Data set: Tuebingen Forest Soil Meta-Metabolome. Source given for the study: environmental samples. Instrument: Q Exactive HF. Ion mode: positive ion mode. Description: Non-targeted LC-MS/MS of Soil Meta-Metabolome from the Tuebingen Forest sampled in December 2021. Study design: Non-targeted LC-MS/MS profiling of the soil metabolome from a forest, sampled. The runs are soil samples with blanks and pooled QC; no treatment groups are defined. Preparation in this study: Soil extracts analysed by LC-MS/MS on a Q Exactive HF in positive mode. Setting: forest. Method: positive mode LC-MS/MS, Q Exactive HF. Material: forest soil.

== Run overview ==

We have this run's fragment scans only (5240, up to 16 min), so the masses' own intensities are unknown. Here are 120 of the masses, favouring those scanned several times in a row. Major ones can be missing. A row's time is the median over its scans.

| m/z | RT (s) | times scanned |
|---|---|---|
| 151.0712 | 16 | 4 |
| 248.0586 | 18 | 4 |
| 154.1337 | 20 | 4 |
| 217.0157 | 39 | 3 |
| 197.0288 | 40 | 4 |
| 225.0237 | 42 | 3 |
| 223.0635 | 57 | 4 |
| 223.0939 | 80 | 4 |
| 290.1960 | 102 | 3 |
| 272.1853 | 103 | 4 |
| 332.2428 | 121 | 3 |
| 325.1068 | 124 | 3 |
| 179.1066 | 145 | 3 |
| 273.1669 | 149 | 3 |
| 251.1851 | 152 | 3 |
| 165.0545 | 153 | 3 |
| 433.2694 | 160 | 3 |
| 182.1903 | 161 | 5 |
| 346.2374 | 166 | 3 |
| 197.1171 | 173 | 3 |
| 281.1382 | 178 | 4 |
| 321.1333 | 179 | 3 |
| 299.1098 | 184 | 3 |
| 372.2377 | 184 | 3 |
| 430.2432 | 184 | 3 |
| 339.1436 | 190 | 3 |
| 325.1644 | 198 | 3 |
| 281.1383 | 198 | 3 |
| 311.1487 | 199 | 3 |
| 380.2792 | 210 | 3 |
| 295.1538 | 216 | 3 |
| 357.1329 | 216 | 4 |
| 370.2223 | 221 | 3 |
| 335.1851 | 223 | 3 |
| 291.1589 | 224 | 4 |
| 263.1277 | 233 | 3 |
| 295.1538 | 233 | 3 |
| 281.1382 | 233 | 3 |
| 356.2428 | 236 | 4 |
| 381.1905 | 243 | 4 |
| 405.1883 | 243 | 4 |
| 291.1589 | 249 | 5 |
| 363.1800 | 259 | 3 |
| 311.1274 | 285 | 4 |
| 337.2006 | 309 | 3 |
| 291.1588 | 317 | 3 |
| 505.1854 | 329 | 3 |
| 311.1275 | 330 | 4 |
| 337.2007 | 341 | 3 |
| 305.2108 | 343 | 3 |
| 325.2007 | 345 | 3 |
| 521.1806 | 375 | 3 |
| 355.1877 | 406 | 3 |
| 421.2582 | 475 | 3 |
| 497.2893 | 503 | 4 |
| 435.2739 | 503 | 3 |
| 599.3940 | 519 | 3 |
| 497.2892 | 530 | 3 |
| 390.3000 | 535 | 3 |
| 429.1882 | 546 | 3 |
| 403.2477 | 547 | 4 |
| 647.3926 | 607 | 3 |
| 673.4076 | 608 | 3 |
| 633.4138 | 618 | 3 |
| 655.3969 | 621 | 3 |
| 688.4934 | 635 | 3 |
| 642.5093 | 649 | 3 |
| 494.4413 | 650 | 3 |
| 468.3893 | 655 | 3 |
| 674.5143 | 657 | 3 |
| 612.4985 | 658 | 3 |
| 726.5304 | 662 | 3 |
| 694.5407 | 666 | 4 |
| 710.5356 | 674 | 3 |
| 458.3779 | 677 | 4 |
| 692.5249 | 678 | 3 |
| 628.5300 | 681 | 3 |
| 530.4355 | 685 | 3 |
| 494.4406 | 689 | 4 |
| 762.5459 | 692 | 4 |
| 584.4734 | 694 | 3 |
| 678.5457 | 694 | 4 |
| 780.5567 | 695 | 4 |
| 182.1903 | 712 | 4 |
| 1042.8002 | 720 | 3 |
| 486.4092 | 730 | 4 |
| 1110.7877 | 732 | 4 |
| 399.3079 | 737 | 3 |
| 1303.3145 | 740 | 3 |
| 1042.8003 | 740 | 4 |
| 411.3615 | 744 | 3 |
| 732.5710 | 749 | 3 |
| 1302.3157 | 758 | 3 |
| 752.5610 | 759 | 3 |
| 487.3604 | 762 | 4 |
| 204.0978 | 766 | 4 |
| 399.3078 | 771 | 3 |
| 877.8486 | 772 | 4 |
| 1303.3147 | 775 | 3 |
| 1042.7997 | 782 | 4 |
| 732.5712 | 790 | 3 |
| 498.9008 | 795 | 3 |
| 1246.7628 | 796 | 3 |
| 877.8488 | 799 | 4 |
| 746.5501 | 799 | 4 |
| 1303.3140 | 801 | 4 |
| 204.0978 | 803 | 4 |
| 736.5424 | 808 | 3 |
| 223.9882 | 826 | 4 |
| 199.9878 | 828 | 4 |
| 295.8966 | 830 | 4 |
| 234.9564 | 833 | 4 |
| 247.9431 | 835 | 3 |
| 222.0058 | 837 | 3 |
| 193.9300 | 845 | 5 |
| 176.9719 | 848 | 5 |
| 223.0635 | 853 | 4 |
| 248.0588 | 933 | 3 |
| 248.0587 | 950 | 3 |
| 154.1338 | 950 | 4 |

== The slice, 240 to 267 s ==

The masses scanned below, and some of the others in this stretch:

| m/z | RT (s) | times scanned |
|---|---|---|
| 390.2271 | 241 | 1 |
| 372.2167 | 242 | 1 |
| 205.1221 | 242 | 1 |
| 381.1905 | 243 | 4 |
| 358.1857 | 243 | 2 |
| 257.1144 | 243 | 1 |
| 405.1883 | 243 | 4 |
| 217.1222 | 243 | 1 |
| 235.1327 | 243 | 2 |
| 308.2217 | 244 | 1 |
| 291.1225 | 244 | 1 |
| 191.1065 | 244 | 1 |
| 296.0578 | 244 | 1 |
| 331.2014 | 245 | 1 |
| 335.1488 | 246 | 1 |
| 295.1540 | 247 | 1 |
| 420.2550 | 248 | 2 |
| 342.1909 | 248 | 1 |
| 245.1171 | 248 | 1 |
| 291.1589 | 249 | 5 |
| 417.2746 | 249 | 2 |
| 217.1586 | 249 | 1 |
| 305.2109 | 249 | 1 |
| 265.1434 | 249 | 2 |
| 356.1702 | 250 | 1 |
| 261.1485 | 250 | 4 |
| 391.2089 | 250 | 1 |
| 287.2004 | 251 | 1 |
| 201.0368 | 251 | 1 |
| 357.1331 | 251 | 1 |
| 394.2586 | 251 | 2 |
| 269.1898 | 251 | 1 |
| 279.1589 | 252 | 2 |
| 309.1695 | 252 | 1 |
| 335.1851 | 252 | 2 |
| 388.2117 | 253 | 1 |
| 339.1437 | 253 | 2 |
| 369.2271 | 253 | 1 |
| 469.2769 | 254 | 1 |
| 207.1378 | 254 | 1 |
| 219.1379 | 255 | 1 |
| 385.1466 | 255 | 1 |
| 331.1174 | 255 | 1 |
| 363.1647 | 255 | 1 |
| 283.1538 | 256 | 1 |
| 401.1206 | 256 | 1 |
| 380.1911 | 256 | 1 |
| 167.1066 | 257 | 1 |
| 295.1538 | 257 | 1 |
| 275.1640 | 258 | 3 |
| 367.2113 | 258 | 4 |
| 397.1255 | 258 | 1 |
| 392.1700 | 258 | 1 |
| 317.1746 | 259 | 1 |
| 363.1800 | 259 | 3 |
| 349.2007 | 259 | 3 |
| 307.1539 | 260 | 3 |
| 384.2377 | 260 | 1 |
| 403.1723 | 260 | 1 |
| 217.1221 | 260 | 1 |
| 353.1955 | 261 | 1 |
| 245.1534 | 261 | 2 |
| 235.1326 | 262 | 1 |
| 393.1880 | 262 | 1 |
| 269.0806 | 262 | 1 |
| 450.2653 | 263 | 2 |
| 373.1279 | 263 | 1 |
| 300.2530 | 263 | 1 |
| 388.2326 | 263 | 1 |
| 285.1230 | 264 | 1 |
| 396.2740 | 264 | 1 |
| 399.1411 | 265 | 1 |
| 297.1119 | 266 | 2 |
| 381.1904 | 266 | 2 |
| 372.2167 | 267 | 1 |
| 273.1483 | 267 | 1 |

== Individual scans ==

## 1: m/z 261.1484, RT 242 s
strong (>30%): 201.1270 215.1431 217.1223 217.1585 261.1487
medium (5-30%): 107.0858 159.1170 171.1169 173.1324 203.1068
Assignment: Composition C16H21O3+; not identified further. Estimated probability 1.00.
Peaks:
- 107.0858 C8H11+
- 201.1270 C14H17O+ (C2H4O2 lost)
- 203.1068 C13H15O2+ (C3H6O lost)
- 215.1431 C15H19O+ (CH2O2 lost)
- 217.1223 C14H17O2+ (C2H4O lost)
- 217.1585 C15H21O+ (CO2 lost)
- 261.1487 precursor

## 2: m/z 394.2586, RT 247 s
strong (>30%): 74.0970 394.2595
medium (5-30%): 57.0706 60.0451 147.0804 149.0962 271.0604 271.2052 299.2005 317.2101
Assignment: Composition C22H36NO5+; not identified further. Estimated probability 1.00. Class: Prenol lipids.
Peaks:
- 57.0706 C4H9+
- 60.0451 C2H6NO+
- 74.0970 C4H12N+
- 271.2052 C19H27O+
- 299.2005 C20H27O2+
- 394.2595 precursor

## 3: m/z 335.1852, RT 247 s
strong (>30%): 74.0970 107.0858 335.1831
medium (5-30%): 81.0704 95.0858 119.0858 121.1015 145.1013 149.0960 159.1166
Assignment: Composition C19H27O5+; not identified further. Estimated probability 1.00.
Peaks:
- 81.0704 C6H9+
- 95.0858 C7H11+
- 107.0858 C8H11+
- 119.0858 C9H11+
- 335.1831 precursor

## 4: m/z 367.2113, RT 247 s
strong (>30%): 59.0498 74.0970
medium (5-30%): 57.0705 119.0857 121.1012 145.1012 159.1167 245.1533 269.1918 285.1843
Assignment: Likely formula C20H30O6 ([M+H]+, ion C20H31O6+). Some main peaks are unassigned, so the spectrum may be mixed.

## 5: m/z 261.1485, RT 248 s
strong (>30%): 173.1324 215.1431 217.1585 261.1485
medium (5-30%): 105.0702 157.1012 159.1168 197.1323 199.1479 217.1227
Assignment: Composition C16H21O3+; not identified further. Estimated probability 1.00.
Peaks:
- 105.0702 C8H9+
- 197.1323 C15H17+ (CH2O2 + H2O lost)
- 199.1479 C15H19+ (CH2O3 lost)
- 215.1431 C15H19O+ (CH2O2 lost)
- 217.1227 C14H17O2+ (C2H4O lost)
- 217.1585 C15H21O+ (CO2 lost)
- 261.1485 precursor

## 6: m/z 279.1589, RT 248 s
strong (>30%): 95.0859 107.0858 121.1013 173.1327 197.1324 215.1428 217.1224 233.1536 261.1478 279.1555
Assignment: Level 3: related to the [M+H]+ ion of Burrodin, C=C1C(=O)OC2CC(C)C3C(O)CC(=O)C3(C)CC12, with +CH2 (+14.0157 Da). Likely C16H22O4, observed as [M+H]+. Treat the relationship as a lead only.
Peaks:
- 95.0859 C7H11+
- 107.0858 C8H11+
- 197.1324 C15H17+
- 215.1428 C15H19O+ (CH2O2 + H2O lost)
- 217.1224 C14H17O2+ (C2H6O2 lost)
- 233.1536 C15H21O2+ (CH2O2 lost)
- 261.1478 C16H21O3+ (H2O lost)

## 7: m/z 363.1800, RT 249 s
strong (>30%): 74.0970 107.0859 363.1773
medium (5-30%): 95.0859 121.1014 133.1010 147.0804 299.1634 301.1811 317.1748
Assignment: Composition C20H27O6+; not identified further. Estimated probability 1.00.
Peaks:
- 95.0859 C7H11+
- 107.0859 C8H11+
- 301.1811 C19H25O3+ (CH2O3 lost)
- 317.1748 C19H25O4+ (CH2O2 lost)
- 363.1773 precursor

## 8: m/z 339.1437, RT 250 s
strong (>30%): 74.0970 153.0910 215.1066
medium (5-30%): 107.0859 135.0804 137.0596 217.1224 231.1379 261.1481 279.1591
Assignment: Likely formula C17H22O7 ([M+H]+, ion C17H23O7+). Estimated probability 0.91.
Peaks:
- 107.0859 C8H11+
- 135.0804 C9H11O+
- 137.0596 C8H9O2+
- 153.0910 C9H13O2+
- 215.1066 C14H15O2+
- 217.1224 C14H17O2+
- 231.1379 C15H19O2+
- 261.1481 C16H21O3+ (CH2O4 lost)

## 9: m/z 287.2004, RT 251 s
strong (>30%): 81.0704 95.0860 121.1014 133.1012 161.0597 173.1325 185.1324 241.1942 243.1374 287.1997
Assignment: Composition C19H27O2+; not identified further. Estimated probability 1.00.
Peaks:
- 81.0704 C6H9+
- 95.0860 C7H11+
- 161.0597 C10H9O2+
- 185.1324 C14H17+
- 243.1374 C16H19O2+ (C3H8 lost)
- 287.1997 precursor

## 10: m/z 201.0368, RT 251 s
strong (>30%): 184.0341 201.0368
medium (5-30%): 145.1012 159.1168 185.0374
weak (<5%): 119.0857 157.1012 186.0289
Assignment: Ranked ion formulas (unconfirmed): C12H9OS+ 0.66.

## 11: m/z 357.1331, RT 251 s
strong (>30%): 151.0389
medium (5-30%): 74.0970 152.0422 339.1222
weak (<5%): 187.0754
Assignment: Likely formula C20H20O6 ([M+H]+, ion C20H21O6+). Estimated probability 0.88.
Peaks:
- 151.0389 C8H7O3+
- 187.0754 C12H11O2+
- 339.1222 C20H19O5+ (H2O lost)

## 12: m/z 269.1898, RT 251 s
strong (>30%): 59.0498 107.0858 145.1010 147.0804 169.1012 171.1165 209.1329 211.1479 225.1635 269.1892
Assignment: Composition C19H25O+; not identified further. Estimated probability 1.00.
Peaks:
- 59.0498 C3H7O+
- 107.0858 C8H11+
- 169.1012 C13H13+
- 209.1329 C16H17+ (C3H8O lost)
- 211.1479 C16H19+ (C3H6O lost)
- 225.1635 C17H21+ (C2H4O lost)
- 269.1892 precursor

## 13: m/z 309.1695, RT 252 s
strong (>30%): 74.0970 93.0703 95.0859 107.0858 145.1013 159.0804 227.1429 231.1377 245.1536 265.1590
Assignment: Likely formula C17H24O5 ([M+H]+, ion C17H25O5+). Estimated probability 0.79.
Peaks:
- 93.0703 C7H9+
- 95.0859 C7H11+
- 107.0858 C8H11+
- 159.0804 C11H11O+
- 227.1429 C16H19O+
- 231.1377 C15H19O2+ (C2H6O3 lost)
- 245.1536 C16H21O2+ (CH2O2 + H2O lost)

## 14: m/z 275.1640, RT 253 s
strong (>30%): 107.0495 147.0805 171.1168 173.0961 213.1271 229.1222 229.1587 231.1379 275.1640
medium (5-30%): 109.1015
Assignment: Composition C17H23O3+; not identified further. Estimated probability 1.00.
Possible structures for C17H22O3 [M+H]+ (probability):
- Podocarpic acid, CC1(C(=O)O)CCCC2(C)c3cc(O)ccc3CCC12 (0.33)
- C=C1CCCC2(C)Cc3occ(C)c3C(OC(C)=O)C12 (0.04)
- other (0.63)
Peaks:
- 107.0495 C7H7O+
- 109.1015 C8H13+
- 173.0961 C12H13O+
- 213.1271 C15H17O+ (C2H6O2 lost)
- 229.1222 C15H17O2+ (C2H6O lost)
- 229.1587 C16H21O+ (CH2O2 lost)
- 231.1379 C15H19O2+ (C2H4O lost)
- 275.1640 precursor

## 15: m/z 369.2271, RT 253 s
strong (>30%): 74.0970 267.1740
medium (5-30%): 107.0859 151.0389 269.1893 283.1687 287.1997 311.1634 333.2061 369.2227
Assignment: Likely formula C20H32O6 ([M+H]+, ion C20H33O6+). This ion alone may not settle the call. Estimated probability 0.81.
Peaks:
- 107.0859 C8H11+
- 151.0389 C8H7O3+
- 267.1740 C19H23O+
- 269.1893 C19H25O+
- 283.1687 C19H23O2+
- 333.2061 C20H29O4+ (2 H2O lost)

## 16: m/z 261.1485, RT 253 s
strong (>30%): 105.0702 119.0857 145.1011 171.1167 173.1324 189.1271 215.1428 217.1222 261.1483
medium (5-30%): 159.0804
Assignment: Composition C16H21O3+; not identified further. Estimated probability 0.99.
Peaks:
- 105.0702 C8H9+
- 119.0857 C9H11+
- 159.0804 C11H11O+
- 189.1271 C13H17O+ (C3H4O2 lost)
- 215.1428 C15H19O+ (CH2O2 lost)
- 217.1222 C14H17O2+ (C2H4O lost)
- 261.1483 precursor

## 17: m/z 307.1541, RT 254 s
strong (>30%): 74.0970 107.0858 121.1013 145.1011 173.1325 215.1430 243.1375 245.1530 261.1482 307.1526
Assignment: Likely formula C17H22O5 ([M+H]+, ion C17H23O5+). Estimated probability 0.77.
Possible structures for C17H22O5 [M+H]+ (probability):
- Tenulin, CC1CC2OC(=O)C3(C)C2C(OC3(C)O)C2(C)C(=O)C=CC12 (0.31)
- CC1CCC23C4C(=O)OC2(C1)OC1OC(=O)C4C1(C)C3(C)C (0.08)
- CC1CCC2C(=C3CC3)C(=O)OC3OC4(C)CCC1C32OO4 (0.04)
- other (0.57)
Peaks:
- 107.0858 C8H11+
- 215.1430 C15H19O+ (C2H4O4 lost)
- 243.1375 C16H19O2+ (CH2O2 + H2O lost)
- 245.1530 C16H21O2+ (CH2O3 lost)
- 261.1482 C16H21O3+ (CH2O2 lost)
- 307.1526 precursor

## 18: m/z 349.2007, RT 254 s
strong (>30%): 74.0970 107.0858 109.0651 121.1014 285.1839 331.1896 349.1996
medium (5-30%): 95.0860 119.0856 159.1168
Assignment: Likely formula C20H28O5 ([M+H]+, ion C20H29O5+). Estimated probability 0.74.
Peaks:
- 95.0860 C7H11+
- 107.0858 C8H11+
- 109.0651 C7H9O+
- 119.0856 C9H11+
- 349.1996 precursor

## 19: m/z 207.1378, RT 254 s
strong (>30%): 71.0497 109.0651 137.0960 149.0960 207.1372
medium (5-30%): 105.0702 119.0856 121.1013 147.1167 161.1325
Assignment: Composition C13H19O2+; not identified further. Estimated probability 1.00.
Possible structures for C13H18O2 [M+H]+ (probability):
- CC1=CCC2(O1)C(C)=CC(=O)CC2(C)C (0.10)
- 3,5,5-trimethyl-4-[(E)-3-oxobut-1-enyl]cyclohex-2-en-1-one, CC(=O)C=CC1C(C)=CC(=O)CC1(C)C (0.10)
- 4-Oxo-b-ionone, CC(=O)C=CC1=C(C)C(=O)CCC1(C)C (0.07)
- other (0.73)
Peaks:
- 71.0497 C4H7O+
- 105.0702 C8H9+
- 109.0651 C7H9O+ (C6H10O lost)
- 119.0856 C9H11+ (C4H8O2 lost)
- 137.0960 C9H13O+ (C4H6O lost)
- 161.1325 C12H17+ (CH2O2 lost)
- 207.1372 precursor

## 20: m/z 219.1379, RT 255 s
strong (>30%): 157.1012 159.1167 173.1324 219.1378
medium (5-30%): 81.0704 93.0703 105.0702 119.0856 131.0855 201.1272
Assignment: Composition C14H19O2+; not identified further. Estimated probability 1.00.
Peaks:
- 81.0704 C6H9+
- 93.0703 C7H9+
- 105.0702 C8H9+
- 119.0856 C9H11+
- 201.1272 C14H17O+ (H2O lost)
- 219.1378 precursor

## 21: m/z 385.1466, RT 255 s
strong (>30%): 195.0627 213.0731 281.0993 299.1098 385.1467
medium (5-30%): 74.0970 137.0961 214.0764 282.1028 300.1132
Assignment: Likely CC(O)CC(=O)OC(C)CC(=O)OC(C)CC(=O)OC(C)CC(=O)O (C16H26O9, [M+Na]+). Estimated probability 0.76. Class: Carboxylic acids and derivatives.
Possible structures for C16H26O9 [M+Na]+ (probability):
- CC(O)CC(=O)OC(C)CC(=O)OC(C)CC(=O)OC(C)CC(=O)O (0.76)
- other (0.24)
Peaks:
- 137.0961 C9H13O+
- 195.0627 C8H12NaO4+
- 213.0731 C8H14NaO5+
- 281.0993 C12H18NaO6+
- 299.1098 C12H20NaO7+ (C4H6O2 lost)
- 385.1467 precursor

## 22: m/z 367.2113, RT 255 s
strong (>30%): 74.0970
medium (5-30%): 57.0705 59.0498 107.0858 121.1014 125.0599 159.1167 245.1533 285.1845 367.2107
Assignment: Likely formula C20H30O6 ([M+H]+, ion C20H31O6+). Some main peaks are unassigned, so the spectrum may be mixed.

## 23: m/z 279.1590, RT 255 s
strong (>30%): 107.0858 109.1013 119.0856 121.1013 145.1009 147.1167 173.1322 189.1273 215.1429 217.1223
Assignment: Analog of Burrodin (C=C1C(=O)OC2CC(C)C3C(O)CC(=O)C3(C)CC12); mass difference +14.0157, +CH2. Ion C16H23O4+, neutral C16H22O4. The formula is firmer than the structure.
Peaks:
- 107.0858 C8H11+
- 109.1013 C8H13+
- 119.0856 C9H11+
- 189.1273 C13H17O+ (C3H6O3 lost)
- 215.1429 C15H19O+ (CH2O2 + H2O lost)
- 217.1223 C14H17O2+ (C2H6O2 lost)

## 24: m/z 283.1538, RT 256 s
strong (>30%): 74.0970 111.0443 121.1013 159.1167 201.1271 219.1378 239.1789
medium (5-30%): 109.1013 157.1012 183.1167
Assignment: Likely formula C15H22O5 ([M+H]+, ion C15H23O5+). Estimated probability 0.99.
Peaks:
- 109.1013 C8H13+
- 111.0443 C6H7O2+
- 183.1167 C14H15+
- 201.1271 C14H17O+
- 219.1378 C14H19O2+ (CH2O2 + H2O lost)

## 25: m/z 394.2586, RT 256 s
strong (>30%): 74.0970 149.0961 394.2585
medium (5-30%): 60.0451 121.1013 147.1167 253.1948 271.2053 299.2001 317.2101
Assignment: Composition C22H36NO5+; not identified further. Estimated probability 1.00. Class: Prenol lipids.
Peaks:
- 60.0451 C2H6NO+
- 74.0970 C4H12N+
- 253.1948 C19H25+
- 271.2053 C19H27O+
- 299.2001 C20H27O2+
- 394.2585 precursor

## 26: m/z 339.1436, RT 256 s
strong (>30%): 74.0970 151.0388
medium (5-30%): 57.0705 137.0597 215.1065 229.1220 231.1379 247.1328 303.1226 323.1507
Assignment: Likely formula C17H22O7 ([M+H]+, ion C17H23O7+). Estimated probability 0.92.
Peaks:
- 57.0705 C4H9+
- 137.0597 C8H9O2+
- 151.0388 C8H7O3+
- 215.1065 C14H15O2+
- 229.1220 C15H17O2+
- 231.1379 C15H19O2+
- 247.1328 C15H19O3+ (C2H4O4 lost)
- 303.1226 C17H19O5+ (2 H2O lost)

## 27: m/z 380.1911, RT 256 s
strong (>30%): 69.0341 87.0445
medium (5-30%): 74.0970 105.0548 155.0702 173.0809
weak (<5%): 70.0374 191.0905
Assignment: Elutes with scan 21, and the two masses fit one molecule, C16H26O9, as [M+Na]+ there and [M+NH4]+ here. So this ion is probably C16H30NO9+.
Peaks:
- 69.0341 C4H5O+
- 87.0445 C4H7O2+
- 105.0548 C4H9O3+
- 155.0702 C8H11O3+
- 173.0809 C8H13O4+

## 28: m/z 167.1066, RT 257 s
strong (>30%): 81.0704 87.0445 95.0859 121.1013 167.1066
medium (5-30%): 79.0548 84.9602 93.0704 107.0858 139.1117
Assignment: Likely formula C10H14O2 ([M+H]+, ion C10H15O2+). Estimated probability 0.95.
Peaks:
- 79.0548 C6H7+ (C4H8O2 lost)
- 81.0704 C6H9+ (C4H6O2 lost)
- 87.0445 C4H7O2+ (C6H8 lost)
- 93.0704 C7H9+ (C3H6O2 lost)
- 95.0859 C7H11+ (C3H4O2 lost)
- 107.0858 C8H11+ (C2H4O2 lost)
- 139.1117 C9H15O+ (CO lost)
- 167.1066 precursor

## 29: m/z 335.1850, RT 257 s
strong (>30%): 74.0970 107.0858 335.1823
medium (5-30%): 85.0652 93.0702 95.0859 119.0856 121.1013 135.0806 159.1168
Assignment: Composition C19H27O5+; not identified further. Estimated probability 1.00.
Peaks:
- 85.0652 C5H9O+
- 93.0702 C7H9+
- 95.0859 C7H11+
- 107.0858 C8H11+
- 119.0856 C9H11+
- 135.0806 C9H11O+
- 335.1823 precursor

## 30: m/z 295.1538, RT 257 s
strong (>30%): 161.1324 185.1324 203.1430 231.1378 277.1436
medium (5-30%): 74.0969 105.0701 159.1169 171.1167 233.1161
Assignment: Likely formula C16H22O5 ([M+H]+, ion C16H23O5+). Estimated probability 0.94.
Peaks:
- 105.0701 C8H9+
- 161.1324 C12H17+
- 185.1324 C14H17+
- 203.1430 C14H19O+ (C2H4O4 lost)
- 231.1378 C15H19O2+ (CH2O2 + H2O lost)
- 277.1436 C16H21O4+ (H2O lost)

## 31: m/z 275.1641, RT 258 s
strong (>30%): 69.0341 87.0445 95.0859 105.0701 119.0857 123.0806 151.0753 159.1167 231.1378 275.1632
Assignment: Composition C17H23O3+; not identified further. Estimated probability 0.99.
Peaks:
- 69.0341 C4H5O+
- 87.0445 C4H7O2+
- 95.0859 C7H11+
- 105.0701 C8H9+
- 119.0857 C9H11+
- 123.0806 C8H11O+
- 151.0753 C9H11O2+
- 231.1378 C15H19O2+ (C2H4O lost)
- 275.1632 precursor

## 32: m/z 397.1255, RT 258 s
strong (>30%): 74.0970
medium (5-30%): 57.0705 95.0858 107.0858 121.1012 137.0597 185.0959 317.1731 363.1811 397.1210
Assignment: Composition C20H22NaO7+; not identified further. This ion alone may not settle the call. Some main peaks are unassigned, so the spectrum may be mixed.

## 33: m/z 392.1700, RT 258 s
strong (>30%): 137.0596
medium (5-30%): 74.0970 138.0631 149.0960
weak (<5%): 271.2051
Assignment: [M+NH4]+ of C20H22O7; a weak lead is Nortrachelogenin, COc1cc(CC2COC(=O)C2(O)Cc2ccc(O)c(OC)c2)ccc1O or something close to it. Estimated probability 0.61.
Peaks:
- 137.0596 C8H9O2+

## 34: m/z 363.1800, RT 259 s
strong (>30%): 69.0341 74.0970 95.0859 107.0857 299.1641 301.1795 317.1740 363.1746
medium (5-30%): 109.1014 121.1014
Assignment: Neutral losses: CH2O2 to 317.1740, CH2O2 + H2O to 299.1641. Small ions: 109.1014 C8H13+, 107.0857 C8H11+, 95.0859 C7H11+, 74.0970 C4H12N+.

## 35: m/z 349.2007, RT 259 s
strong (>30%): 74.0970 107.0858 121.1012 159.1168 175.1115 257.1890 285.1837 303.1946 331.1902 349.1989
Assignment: Neutral losses: H2O to 331.1902, CH2O2 to 303.1946. Small ions: 107.0858 C8H11+, 74.0970 C4H12N+.

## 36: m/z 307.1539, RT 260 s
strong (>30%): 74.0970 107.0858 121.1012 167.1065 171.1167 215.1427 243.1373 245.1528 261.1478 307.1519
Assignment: Likely formula C17H22O5 ([M+H]+, ion C17H23O5+). Estimated probability 0.77.
Possible structures for C17H22O5 [M+H]+ (probability):
- Tenulin, CC1CC2OC(=O)C3(C)C2C(OC3(C)O)C2(C)C(=O)C=CC12 (0.31)
- CC1CCC23C4C(=O)OC2(C1)OC1OC(=O)C4C1(C)C3(C)C (0.08)
- CC1CCC2C(=C3CC3)C(=O)OC3OC4(C)CCC1C32OO4 (0.04)
- other (0.57)
Peaks:
- 107.0858 C8H11+
- 167.1065 C10H15O2+
- 215.1427 C15H19O+ (C2H4O4 lost)
- 243.1373 C16H19O2+ (CH2O2 + H2O lost)
- 307.1519 precursor

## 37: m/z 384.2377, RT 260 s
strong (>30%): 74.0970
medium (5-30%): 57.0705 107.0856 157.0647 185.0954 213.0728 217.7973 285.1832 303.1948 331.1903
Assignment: Composition C20H34NO6+; not identified further. Estimated probability 0.98.
Peaks:
- 57.0705 C4H9+
- 107.0856 C8H11+
- 157.0647 C11H9O+
- 185.0954 C13H13O+
- 331.1903 C20H27O4+ (2 H2O + NH3 lost)

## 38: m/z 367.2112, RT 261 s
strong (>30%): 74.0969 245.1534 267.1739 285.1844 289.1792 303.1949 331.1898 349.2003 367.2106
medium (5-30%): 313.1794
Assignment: Likely formula C20H30O6 ([M+H]+, ion C20H31O6+). Estimated probability 0.87.
Peaks:
- 245.1534 C16H21O2+
- 267.1739 C19H23O+
- 285.1844 C19H25O2+
- 289.1792 C18H25O3+ (C2H6O3 lost)
- 303.1949 C19H27O3+ (CH2O2 + H2O lost)
- 313.1794 C20H25O3+ (3 H2O lost)
- 331.1898 C20H27O4+ (2 H2O lost)
- 367.2106 precursor

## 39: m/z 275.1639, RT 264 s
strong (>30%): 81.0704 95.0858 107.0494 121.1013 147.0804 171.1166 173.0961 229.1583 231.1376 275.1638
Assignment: Composition C17H23O3+; not identified further. Estimated probability 1.00.
Peaks:
- 81.0704 C6H9+
- 95.0858 C7H11+
- 107.0494 C7H7O+
- 173.0961 C12H13O+
- 229.1583 C16H21O+ (CH2O2 lost)
- 231.1376 C15H19O2+ (C2H4O lost)
- 275.1638 precursor

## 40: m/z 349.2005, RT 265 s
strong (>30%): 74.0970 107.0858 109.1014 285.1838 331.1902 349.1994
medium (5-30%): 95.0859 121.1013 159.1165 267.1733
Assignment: Likely formula C20H28O5 ([M+H]+, ion C20H29O5+). Estimated probability 0.74.
Peaks:
- 95.0859 C7H11+
- 107.0858 C8H11+
- 109.1014 C8H13+
- 331.1902 C20H27O4+ (H2O lost)
- 349.1994 precursor

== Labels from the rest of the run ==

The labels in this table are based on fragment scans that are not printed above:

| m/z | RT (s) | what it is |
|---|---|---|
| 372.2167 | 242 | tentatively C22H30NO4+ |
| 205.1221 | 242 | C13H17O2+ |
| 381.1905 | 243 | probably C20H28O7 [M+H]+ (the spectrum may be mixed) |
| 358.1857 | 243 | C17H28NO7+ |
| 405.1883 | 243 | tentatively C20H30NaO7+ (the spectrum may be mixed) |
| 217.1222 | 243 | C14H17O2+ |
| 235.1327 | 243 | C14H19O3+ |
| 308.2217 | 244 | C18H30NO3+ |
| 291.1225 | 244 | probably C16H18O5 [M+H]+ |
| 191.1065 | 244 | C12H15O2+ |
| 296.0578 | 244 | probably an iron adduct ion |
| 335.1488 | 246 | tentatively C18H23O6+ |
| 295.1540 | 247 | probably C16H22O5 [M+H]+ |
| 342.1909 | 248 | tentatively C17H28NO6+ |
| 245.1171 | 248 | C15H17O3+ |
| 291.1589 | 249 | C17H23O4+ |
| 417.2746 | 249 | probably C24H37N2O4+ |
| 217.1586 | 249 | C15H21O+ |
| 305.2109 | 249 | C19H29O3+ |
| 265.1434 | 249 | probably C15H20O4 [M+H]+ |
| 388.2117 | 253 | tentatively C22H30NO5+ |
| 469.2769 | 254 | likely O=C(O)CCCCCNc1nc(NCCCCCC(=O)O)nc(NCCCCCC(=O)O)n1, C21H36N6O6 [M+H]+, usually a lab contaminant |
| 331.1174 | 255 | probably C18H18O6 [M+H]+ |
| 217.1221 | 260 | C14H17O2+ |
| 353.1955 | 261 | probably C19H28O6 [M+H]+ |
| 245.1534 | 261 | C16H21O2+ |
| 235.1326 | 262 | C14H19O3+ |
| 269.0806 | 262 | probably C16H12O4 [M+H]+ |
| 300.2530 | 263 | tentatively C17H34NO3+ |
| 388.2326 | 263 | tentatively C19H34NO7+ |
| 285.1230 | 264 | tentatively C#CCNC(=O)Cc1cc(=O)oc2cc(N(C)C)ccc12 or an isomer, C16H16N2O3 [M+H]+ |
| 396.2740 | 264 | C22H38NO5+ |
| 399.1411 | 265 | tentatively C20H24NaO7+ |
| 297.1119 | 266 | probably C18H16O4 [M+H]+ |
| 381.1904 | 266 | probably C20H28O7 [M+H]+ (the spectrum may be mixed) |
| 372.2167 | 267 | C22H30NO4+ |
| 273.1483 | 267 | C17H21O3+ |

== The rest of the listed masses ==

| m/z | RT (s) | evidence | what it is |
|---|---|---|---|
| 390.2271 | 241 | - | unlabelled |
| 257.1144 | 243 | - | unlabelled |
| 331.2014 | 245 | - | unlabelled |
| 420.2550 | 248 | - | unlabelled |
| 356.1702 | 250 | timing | probably [M+NH4]+ of the molecule that gives 339.1437 (C17H22O7) |
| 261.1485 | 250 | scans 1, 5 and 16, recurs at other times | C16H21O3+ (perhaps background, or a peak's tail) |
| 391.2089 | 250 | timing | probably [M+Na]+ of the molecule that gives 369.2271 (C20H32O6) |
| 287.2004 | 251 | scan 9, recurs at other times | C19H27O2+ (perhaps background, or a peak's tail) |
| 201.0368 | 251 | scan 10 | unlabelled |
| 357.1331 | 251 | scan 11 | probably C20H20O6 [M+H]+ |
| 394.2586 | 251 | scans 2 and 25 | C22H36NO5+ |
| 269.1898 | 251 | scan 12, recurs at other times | C19H25O+ (perhaps background, or a peak's tail) |
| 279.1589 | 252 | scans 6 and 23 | probably C16H22O4 [M+H]+ |
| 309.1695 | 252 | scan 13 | probably C17H24O5 [M+H]+ |
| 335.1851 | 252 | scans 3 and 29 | C19H27O5+ |
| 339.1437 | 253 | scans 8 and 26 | probably C17H22O7 [M+H]+ |
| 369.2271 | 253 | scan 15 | probably C20H32O6 [M+H]+ |
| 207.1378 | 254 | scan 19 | C13H19O2+ |
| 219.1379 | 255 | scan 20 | C14H19O2+ |
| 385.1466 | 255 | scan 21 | likely CC(O)CC(=O)OC(C)CC(=O)OC(C)CC(=O)OC(C)CC(=O)O, C16H26O9 [M+Na]+ |
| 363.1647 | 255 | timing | probably [M+H]+ of the molecule that gives 385.1466 (C16H26O9) |
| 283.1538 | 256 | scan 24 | probably C15H22O5 [M+H]+ |
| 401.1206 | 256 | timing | probably [M+K]+ of the molecule that gives 385.1466 (C16H26O9) |
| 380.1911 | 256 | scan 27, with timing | probably [M+NH4]+ of the molecule that gives 385.1466 (C16H26O9) |
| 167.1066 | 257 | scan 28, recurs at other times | probably C10H14O2 [M+H]+ (perhaps background, or a peak's tail) |
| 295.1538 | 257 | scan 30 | probably C16H22O5 [M+H]+ |
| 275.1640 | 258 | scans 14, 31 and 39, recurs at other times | C17H23O3+ (perhaps background, or a peak's tail) |
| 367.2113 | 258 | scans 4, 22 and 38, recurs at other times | probably C20H30O6 [M+H]+ (the spectrum may be mixed) (perhaps background, or a peak's tail) |
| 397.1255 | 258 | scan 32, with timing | probably [M+Na]+ of the molecule that gives 392.1700 (tentatively Nortrachelogenin or an isomer) |
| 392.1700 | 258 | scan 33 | tentatively Nortrachelogenin or an isomer, C20H22O7 [M+NH4]+ |
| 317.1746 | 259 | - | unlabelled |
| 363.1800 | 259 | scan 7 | C20H27O6+ |
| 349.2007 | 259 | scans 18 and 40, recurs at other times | probably C20H28O5 [M+H]+ (perhaps background, or a peak's tail) |
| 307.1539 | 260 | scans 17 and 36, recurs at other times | probably C17H22O5 [M+H]+ (perhaps background, or a peak's tail) |
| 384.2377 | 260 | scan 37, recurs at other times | C20H34NO6+ (perhaps background, or a peak's tail) |
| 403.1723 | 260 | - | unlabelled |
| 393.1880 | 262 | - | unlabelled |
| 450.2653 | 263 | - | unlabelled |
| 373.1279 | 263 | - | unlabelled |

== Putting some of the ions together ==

- At 253 s, 2 masses probably come from one molecule, C17H22O7: 339.1437 [M+H]+ and 356.1702 [M+NH4]+.
- At 253 s, 2 masses probably come from one molecule, C20H32O6: 369.2271 [M+H]+ and 391.2089 [M+Na]+.
- At 255 s, 4 masses probably come from one molecule, likely CC(O)CC(=O)OC(C)CC(=O)OC(C)CC(=O)OC(C)CC(=O)O (C16H26O9): 385.1466 [M+Na]+, 363.1647 [M+H]+, 380.1911 [M+NH4]+ and 401.1206 [M+K]+.
- At 258 s, 2 masses probably come from one molecule, tentatively Nortrachelogenin or an isomer (C20H22O7): 392.1700 [M+NH4]+ and 397.1255 [M+Na]+.